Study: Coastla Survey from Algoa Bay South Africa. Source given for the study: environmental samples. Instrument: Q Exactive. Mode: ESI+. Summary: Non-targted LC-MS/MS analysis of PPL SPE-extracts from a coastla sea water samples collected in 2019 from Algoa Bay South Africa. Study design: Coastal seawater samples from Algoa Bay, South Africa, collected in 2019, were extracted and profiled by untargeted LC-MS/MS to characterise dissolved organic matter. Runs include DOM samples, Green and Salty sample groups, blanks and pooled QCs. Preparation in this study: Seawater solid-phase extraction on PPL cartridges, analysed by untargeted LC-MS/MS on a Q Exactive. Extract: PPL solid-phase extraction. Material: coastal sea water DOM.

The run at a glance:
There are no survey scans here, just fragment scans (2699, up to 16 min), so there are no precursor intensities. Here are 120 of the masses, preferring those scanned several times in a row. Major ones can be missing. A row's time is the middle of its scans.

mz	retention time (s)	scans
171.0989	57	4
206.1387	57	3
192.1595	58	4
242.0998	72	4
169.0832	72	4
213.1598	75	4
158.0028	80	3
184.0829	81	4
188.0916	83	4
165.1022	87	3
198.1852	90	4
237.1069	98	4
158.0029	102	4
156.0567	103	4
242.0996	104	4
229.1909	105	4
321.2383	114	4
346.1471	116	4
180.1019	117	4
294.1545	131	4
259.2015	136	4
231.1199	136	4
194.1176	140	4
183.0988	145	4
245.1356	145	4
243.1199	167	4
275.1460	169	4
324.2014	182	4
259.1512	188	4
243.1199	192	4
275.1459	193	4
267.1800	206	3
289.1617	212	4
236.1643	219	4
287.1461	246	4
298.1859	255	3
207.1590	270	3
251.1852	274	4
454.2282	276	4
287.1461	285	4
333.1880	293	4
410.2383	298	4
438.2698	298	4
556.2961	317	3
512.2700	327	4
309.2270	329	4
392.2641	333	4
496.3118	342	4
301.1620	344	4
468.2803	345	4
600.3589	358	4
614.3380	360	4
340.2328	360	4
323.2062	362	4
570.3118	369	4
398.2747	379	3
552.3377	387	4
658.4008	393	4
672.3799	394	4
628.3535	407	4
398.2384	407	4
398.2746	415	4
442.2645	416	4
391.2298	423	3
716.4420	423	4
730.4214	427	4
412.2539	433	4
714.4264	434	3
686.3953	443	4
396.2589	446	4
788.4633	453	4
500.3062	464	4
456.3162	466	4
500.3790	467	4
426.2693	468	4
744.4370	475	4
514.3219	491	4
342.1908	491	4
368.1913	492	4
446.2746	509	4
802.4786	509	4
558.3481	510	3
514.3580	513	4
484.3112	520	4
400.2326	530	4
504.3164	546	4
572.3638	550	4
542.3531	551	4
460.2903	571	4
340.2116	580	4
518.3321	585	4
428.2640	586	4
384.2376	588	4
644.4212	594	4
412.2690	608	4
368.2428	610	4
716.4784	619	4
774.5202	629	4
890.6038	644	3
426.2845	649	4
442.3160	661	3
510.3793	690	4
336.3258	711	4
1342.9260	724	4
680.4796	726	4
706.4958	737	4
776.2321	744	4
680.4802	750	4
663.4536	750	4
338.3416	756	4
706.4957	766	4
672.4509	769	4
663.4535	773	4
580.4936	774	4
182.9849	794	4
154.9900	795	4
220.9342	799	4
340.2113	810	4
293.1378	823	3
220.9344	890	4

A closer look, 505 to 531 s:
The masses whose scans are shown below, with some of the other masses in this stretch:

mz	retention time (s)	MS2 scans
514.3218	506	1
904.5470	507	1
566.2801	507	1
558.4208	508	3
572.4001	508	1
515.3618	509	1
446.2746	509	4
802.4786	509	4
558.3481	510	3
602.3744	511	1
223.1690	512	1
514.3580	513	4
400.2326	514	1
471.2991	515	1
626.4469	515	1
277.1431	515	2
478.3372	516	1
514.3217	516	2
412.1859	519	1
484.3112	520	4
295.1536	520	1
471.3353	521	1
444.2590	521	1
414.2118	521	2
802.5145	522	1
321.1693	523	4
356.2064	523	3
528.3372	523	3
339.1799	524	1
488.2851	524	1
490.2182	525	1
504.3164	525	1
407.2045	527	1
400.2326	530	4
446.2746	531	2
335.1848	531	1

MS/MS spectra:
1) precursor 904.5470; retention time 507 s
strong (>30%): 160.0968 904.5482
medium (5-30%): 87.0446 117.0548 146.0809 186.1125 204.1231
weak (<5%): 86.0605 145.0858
Low-mass fragments fit 160.0968 C7H14NO3+, 117.0548 C5H9O3+, 87.0446 C4H7O2+. No formula scored well. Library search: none.

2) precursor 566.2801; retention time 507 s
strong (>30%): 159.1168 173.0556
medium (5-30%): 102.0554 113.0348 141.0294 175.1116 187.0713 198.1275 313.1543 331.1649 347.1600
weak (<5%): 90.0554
Low-mass fragments fit 173.0556 C6H9N2O4+, 159.1168 C12H15+, 141.0294 C5H5N2O3+, 113.0348 C4H5N2O2+, 102.0554 C4H8NO2+. No formula scored well. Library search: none.

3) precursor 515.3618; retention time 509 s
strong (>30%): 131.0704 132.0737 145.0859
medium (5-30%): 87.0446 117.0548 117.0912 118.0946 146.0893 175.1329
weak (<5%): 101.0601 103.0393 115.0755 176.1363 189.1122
Ion C24H52NO10+, likely [M+NH4]+ of C24H48O10; structure open. The selected precursor is its M+1 isotope peak. Confidence 0.86.

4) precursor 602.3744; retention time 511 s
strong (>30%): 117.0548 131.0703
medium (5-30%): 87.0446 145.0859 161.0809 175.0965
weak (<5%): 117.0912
Ion C27H56NO13+, likely [M+NH4]+ of C27H52O13; structure open. Confidence 0.99.
Possible structures for C27H52O13 [M+NH4]+ (probability): 15% CCOC(=O)CCOCCOCCOCCOCCOCCOCCOCCOCCOCC(=O)OC(C)(C)C | 8% CC(C)(C)OC(=O)CCOCCOCCOCCOCCOCCOCCOCCOCCOCCOCC=O | 3% C=COCCOCCOCCOCCOCCOCCOCCOCCOCCOCCOCCC(=O)OCC | 74% not listed
Peak assignments: 175.0965: C8H15O4+ | 161.0809: C7H13O4+ | 145.0859: C7H13O3+ | 131.0703: C6H11O3+ | 117.0912: C6H13O2+ | 117.0548: C5H9O3+ | 87.0446: C4H7O2+

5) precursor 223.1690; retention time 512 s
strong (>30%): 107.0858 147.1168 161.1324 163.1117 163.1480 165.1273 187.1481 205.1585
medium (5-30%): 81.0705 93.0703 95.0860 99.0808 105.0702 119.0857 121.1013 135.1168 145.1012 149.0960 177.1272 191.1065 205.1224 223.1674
Ion formula C14H23O2+; adduct and structure open. Confidence 1.00.
Peak assignments: 223.1674: C14H23O2+ (precursor) | 205.1585: C14H21O+ (H2O lost) | 187.1481: C14H19+ (2 H2O lost) | 177.1272: C12H17O+ (C2H6O lost) | 165.1273: C11H17O+ (C3H6O lost) | 163.1480: C12H19+ (C2H4O2 lost) | 163.1117: C11H15O+ (C3H8O lost) | 161.1324: C12H17+ (C2H6O2 lost) | 149.0960: C10H13O+ (C4H10O lost) | 147.1168: C11H15+ (C3H8O2 lost) | 145.1012: C11H13+ | 135.1168: C10H15+ (C4H8O2 lost) | 121.1013: C9H13+ | 119.0857: C9H11+ | 107.0858: C8H11+ | 105.0702: C8H9+ | 99.0808: C6H11O+ | 95.0860: C7H11+ | 93.0703: C7H9+ | 81.0705: C6H9+

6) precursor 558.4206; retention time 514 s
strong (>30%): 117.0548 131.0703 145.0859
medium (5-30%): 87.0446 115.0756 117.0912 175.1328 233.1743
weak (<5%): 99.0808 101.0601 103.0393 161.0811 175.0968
Tentatively PPG (9), CC(O)COC(C)COC(C)COC(C)COC(C)COC(C)COC(C)COC(C)COC(C)CO or a related isomer (C27H56O10, [M+NH4]+). Confidence 0.69.
Possible structures for C27H56O10 [M+NH4]+ (probability): 48% PPG (9), CC(O)COC(C)COC(C)COC(C)COC(C)COC(C)COC(C)COC(C)COC(C)CO | 52% not listed
Peak assignments: 233.1743: C12H25O4+ | 175.1328: C9H19O3+ | 175.0968: C8H15O4+ | 145.0859: C7H13O3+ | 131.0703: C6H11O3+ | 117.0912: C6H13O2+ | 117.0548: C5H9O3+ | 115.0756: C6H11O2+ | 103.0393: C4H7O3+ | 101.0601: C5H9O2+ | 87.0446: C4H7O2+

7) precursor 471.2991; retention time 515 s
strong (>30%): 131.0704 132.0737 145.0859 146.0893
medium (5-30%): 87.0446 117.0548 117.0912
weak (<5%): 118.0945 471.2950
Ion C21H44NO10+, likely [M+NH4]+ of C21H40O10; structure open. The selected precursor is its M+1 isotope peak. Confidence 0.74.

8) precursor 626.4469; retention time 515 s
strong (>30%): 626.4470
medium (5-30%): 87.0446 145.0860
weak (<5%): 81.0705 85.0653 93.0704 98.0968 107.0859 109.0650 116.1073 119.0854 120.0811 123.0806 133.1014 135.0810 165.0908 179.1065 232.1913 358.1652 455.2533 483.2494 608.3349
Low-mass fragments fit 145.0860 C7H13O3+, 135.0810 C9H11O+, 133.1014 C10H13+, 123.0806 C8H11O+, 120.0811 C8H10N+, 119.0854 C9H11+, 116.1073 C6H14NO+, 109.0650 C7H9O+, 107.0859 C8H11+, 98.0968 C6H12N+, 93.0704 C7H9+, 87.0446 C4H7O2+, 85.0653 C5H9O+, 81.0705 C6H9+. Ranked ion formulas (unconfirmed): C31H64NO11+, score 0.44. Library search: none.

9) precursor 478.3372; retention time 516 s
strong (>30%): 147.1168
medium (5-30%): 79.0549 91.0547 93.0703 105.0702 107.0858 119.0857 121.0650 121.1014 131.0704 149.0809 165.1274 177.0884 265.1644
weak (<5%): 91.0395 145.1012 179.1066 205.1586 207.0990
Ion C24H48NO8+, likely [M+NH4]+ of C24H44O8; structure open. Confidence 0.80.
Peak assignments: 265.1644: C12H25O6+ | 205.1586: C14H21O+ | 179.1066: C11H15O2+ | 165.1274: C11H17O+ | 149.0809: C6H13O4+ | 147.1168: C11H15+ | 145.1012: C11H13+ | 131.0704: C6H11O3+ | 121.1014: C9H13+ | 121.0650: C8H9O+ | 119.0857: C9H11+ | 107.0858: C8H11+ | 105.0702: C8H9+ | 93.0703: C7H9+ | 91.0547: C7H7+ | 79.0549: C6H7+

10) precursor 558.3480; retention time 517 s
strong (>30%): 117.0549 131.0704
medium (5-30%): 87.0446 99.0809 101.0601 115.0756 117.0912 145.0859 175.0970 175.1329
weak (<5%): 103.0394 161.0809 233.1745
Ion C25H52NO12+, likely [M+NH4]+ of C25H48O12; structure open. Confidence 0.93.
Peak assignments: 233.1745: C12H25O4+ | 175.1329: C9H19O3+ | 175.0970: C8H15O4+ | 161.0809: C7H13O4+ | 145.0859: C7H13O3+ | 131.0704: C6H11O3+ | 117.0912: C6H13O2+ | 117.0549: C5H9O3+ | 115.0756: C6H11O2+ | 101.0601: C5H9O2+ | 99.0809: C6H11O+ | 87.0446: C4H7O2+

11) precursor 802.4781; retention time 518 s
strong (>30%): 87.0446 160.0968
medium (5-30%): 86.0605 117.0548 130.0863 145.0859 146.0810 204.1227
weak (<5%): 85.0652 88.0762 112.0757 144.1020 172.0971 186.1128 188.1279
Low-mass fragments fit 160.0968 C7H14NO3+, 146.0810 C6H12NO3+, 145.0859 C7H13O3+, 130.0863 C6H12NO2+, 117.0548 C5H9O3+, 87.0446 C4H7O2+, 86.0605 C4H8NO+. No formula scored well. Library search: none.

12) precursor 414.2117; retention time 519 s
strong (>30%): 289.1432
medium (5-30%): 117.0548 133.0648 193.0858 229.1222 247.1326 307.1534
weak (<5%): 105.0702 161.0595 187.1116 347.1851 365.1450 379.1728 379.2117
Ion C20H32NO8+, likely [M+NH4]+ of C20H28O8; structure open. Confidence 0.85.
Peak assignments: 289.1432: C17H21O4+ | 247.1326: C15H19O3+ | 193.0858: C11H13O3+ | 187.1116: C13H15O+ | 133.0648: C9H9O+ | 117.0548: C5H9O3+

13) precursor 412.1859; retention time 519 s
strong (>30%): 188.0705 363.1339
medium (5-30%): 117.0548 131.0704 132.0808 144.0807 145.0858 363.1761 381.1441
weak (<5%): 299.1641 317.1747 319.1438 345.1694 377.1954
Low-mass fragments fit 144.0807 C10H10N+, 132.0808 C9H10N+, 131.0704 C6H11O3+, 117.0548 C5H9O3+. Ranked ion formulas (unconfirmed): C22H26N3O5+, score 0.17. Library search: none.

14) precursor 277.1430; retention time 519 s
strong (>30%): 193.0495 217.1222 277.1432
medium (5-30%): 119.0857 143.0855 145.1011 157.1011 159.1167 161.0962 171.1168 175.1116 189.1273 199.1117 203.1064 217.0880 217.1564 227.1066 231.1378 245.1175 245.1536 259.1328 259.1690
Ion formula C16H21O4+; adduct and structure open. Confidence 0.99.
Peak assignments: 277.1432: C16H21O4+ (precursor) | 259.1328: C16H19O3+ (H2O lost) | 245.1175: C15H17O3+ (CH4O lost) | 231.1378: C15H19O2+ (CH2O2 lost) | 227.1066: C15H15O2+ | 217.1222: C14H17O2+ (C2H4O2 lost) | 203.1064: C13H15O2+ (C3H6O2 lost) | 199.1117: C14H15O+ (C2H6O3 lost) | 193.0495: C10H9O4+ (C6H12 lost) | 189.1273: C13H17O+ (C3H4O3 lost) | 175.1116: C12H15O+ | 171.1168: C13H15+ | 161.0962: C11H13O+ | 159.1167: C12H15+ | 157.1011: C12H13+ | 145.1011: C11H13+ | 143.0855: C11H11+ | 119.0857: C9H11+

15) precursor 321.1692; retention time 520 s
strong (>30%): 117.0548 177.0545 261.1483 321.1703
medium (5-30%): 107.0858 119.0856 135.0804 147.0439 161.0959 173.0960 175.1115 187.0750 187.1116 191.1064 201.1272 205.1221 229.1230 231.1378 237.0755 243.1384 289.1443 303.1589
Ion formula C18H25O5+; adduct and structure open. Confidence 0.99.
Peak assignments: 321.1703: C18H25O5+ (precursor) | 303.1589: C18H23O4+ (H2O lost) | 289.1443: C17H21O4+ (CH4O lost) | 261.1483: C16H21O3+ (C2H4O2 lost) | 243.1384: C16H19O2+ (C2H6O3 lost) | 237.0755: C12H13O5+ (C6H12 lost) | 231.1378: C15H19O2+ (C3H6O3 lost) | 229.1230: C15H17O2+ (C3H8O3 lost) | 205.1221: C13H17O2+ | 201.1272: C14H17O+ | 191.1064: C12H15O2+ | 187.1116: C13H15O+ | 187.0750: C12H11O2+ | 177.0545: C10H9O3+ | 175.1115: C12H15O+ | 173.0960: C12H13O+ | 161.0959: C11H13O+ | 147.0439: C9H7O2+ | 135.0804: C9H11O+ | 119.0856: C9H11+ | 117.0548: C5H9O3+ | 107.0858: C8H11+

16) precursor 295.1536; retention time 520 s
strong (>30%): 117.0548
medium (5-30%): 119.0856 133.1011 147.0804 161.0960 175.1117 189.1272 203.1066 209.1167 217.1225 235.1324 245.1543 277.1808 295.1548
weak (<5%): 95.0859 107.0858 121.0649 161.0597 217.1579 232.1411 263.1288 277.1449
Ion formula C16H23O5+; adduct and structure open. Confidence 0.98.
Peak assignments: 295.1548: C16H23O5+ (precursor) | 277.1449: C16H21O4+ (H2O lost) | 263.1288: C15H19O4+ (CH4O lost) | 235.1324: C14H19O3+ (C2H4O2 lost) | 217.1225: C14H17O2+ (C2H6O3 lost) | 209.1167: C12H17O3+ (C4H6O2 lost) | 203.1066: C13H15O2+ (C3H8O3 lost) | 189.1272: C13H17O+ | 175.1117: C12H15O+ | 161.0960: C11H13O+ | 161.0597: C10H9O2+ | 147.0804: C10H11O+ | 133.1011: C10H13+ | 121.0649: C8H9O+ | 119.0856: C9H11+ | 117.0548: C5H9O3+ | 107.0858: C8H11+ | 95.0859: C7H11+

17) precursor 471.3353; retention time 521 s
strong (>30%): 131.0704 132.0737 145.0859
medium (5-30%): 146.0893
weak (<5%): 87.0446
Tentative composition C22H48NO9+. The selected precursor is its M+1 isotope peak. Confidence 0.56.

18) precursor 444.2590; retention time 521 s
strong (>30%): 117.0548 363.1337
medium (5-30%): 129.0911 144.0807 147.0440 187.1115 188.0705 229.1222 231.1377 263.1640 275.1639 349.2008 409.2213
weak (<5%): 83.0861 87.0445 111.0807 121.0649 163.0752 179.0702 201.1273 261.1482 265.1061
Tentative composition C22H38NO8+. Confidence 0.64.
Peak assignments: 349.2008: C20H29O5+ | 263.1640: C16H23O3+ | 231.1377: C15H19O2+ | 229.1222: C15H17O2+ | 188.0705: C11H10NO2+ | 187.1115: C13H15O+ | 179.0702: C10H11O3+ | 163.0752: C10H11O2+ | 147.0440: C9H7O2+ | 129.0911: C7H13O2+ | 121.0649: C8H9O+ | 117.0548: C5H9O3+ | 87.0445: C4H7O2+ | 83.0861: C6H11+

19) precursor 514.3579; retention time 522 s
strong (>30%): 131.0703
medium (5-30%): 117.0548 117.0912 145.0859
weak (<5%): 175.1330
Ion C24H52NO10+, likely [M+NH4]+ of C24H48O10; structure open. Confidence 0.94.
Possible structures for C24H48O10 [M+NH4]+ (probability): 13% CC(O)COC(C)COC(C)COC(C)COC(C)COC(C)COC(C)COC(C)C(=O)O (in silico) | 10% CC(O)COC(C)COC(C)COC(C)COC(C)COC(C)COC(C)COCCC(=O)O | 4% CC(O)COC(C)COC(C)COC(C)C(=O)OC(C)COC(C)COC(C)COC(C)CO | 73% not listed
Peak assignments: 145.0859: C7H13O3+ | 131.0703: C6H11O3+ | 117.0912: C6H13O2+ | 117.0548: C5H9O3+

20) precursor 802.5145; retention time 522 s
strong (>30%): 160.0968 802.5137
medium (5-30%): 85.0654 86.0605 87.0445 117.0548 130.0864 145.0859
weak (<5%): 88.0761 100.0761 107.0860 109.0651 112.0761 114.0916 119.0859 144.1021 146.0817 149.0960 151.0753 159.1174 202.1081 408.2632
Low-mass fragments fit 160.0968 C7H14NO3+, 159.1174 C12H15+, 146.0817 C6H12NO3+, 145.0859 C7H13O3+, 144.1021 C7H14NO2+, 130.0864 C6H12NO2+, 117.0548 C5H9O3+, 114.0916 C6H12NO+, 112.0761 C6H10NO+, 109.0651 C7H9O+, 107.0860 C8H11+, 88.0761 C4H10NO+, 87.0445 C4H7O2+, 86.0605 C4H8NO+, 85.0654 C5H9O+. No formula scored well. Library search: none.

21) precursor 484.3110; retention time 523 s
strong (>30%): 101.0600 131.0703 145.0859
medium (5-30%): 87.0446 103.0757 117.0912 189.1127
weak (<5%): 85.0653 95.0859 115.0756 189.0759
Ion C22H46NO10+, likely [M+NH4]+ of C22H42O10; structure open. Confidence 0.86.
Peak assignments: 189.1127: C9H17O4+ | 145.0859: C7H13O3+ | 131.0703: C6H11O3+ | 117.0912: C6H13O2+ | 103.0757: C5H11O2+ | 101.0600: C5H9O2+ | 87.0446: C4H7O2+

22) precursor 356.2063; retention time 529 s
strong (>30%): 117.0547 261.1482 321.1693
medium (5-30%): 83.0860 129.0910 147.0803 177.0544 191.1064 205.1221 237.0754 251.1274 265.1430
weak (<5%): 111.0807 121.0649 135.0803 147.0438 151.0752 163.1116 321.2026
Ion C18H30NO6+, likely [M+NH4]+ of C18H26O6; structure open. Confidence 0.98.
Peak assignments: 321.1693: C18H25O5+ (H2O + NH3 lost) | 265.1430: C15H21O4+ (C3H9NO2 lost) | 261.1482: C16H21O3+ | 251.1274: C14H19O4+ | 205.1221: C13H17O2+ | 191.1064: C12H15O2+ | 177.0544: C10H9O3+ | 147.0803: C10H11O+ | 147.0438: C9H7O2+ | 129.0910: C7H13O2+ | 117.0547: C5H9O3+ | 111.0807: C7H11O+ | 83.0860: C6H11+

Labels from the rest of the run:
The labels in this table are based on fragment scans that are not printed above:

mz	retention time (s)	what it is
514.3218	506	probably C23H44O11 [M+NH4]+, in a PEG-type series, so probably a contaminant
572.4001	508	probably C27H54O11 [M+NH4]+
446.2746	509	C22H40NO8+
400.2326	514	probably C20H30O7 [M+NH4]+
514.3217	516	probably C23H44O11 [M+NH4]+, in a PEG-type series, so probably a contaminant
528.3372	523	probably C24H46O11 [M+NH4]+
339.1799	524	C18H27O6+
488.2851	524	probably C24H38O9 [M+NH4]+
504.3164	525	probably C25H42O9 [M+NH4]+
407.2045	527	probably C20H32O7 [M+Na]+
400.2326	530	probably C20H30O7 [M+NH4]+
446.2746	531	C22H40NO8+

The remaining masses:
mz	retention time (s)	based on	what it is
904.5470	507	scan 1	not assigned
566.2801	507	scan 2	not assigned
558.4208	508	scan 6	tentatively PPG (9) or an isomer, C27H56O10 [M+NH4]+, usually a lab contaminant
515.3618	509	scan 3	perhaps an isotope peak of C24H52NO10+
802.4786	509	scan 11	not assigned
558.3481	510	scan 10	probably C25H48O12 [M+NH4]+, in a PEG-type series, so probably a contaminant
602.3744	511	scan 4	probably C27H52O13 [M+NH4]+, in a PEG-type series, so probably a contaminant
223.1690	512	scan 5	C14H23O2+
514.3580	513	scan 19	probably C24H48O10 [M+NH4]+
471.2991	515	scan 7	perhaps an isotope peak of C21H44NO10+
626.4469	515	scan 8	not assigned
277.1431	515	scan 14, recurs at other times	C16H21O4+ (perhaps background, or a peak's tail)
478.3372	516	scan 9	probably C24H44O8 [M+NH4]+
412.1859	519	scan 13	not assigned
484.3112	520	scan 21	probably C22H42O10 [M+NH4]+
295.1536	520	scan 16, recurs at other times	C16H23O5+ (perhaps background, or a peak's tail)
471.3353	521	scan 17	perhaps an isotope peak of C22H48NO9+
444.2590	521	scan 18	tentatively C22H38NO8+
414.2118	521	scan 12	probably C20H28O8 [M+NH4]+
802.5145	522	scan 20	not assigned
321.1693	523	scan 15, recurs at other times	C18H25O5+ (perhaps background, or a peak's tail)
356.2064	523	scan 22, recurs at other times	probably C18H26O6 [M+NH4]+ (perhaps background, or a peak's tail)
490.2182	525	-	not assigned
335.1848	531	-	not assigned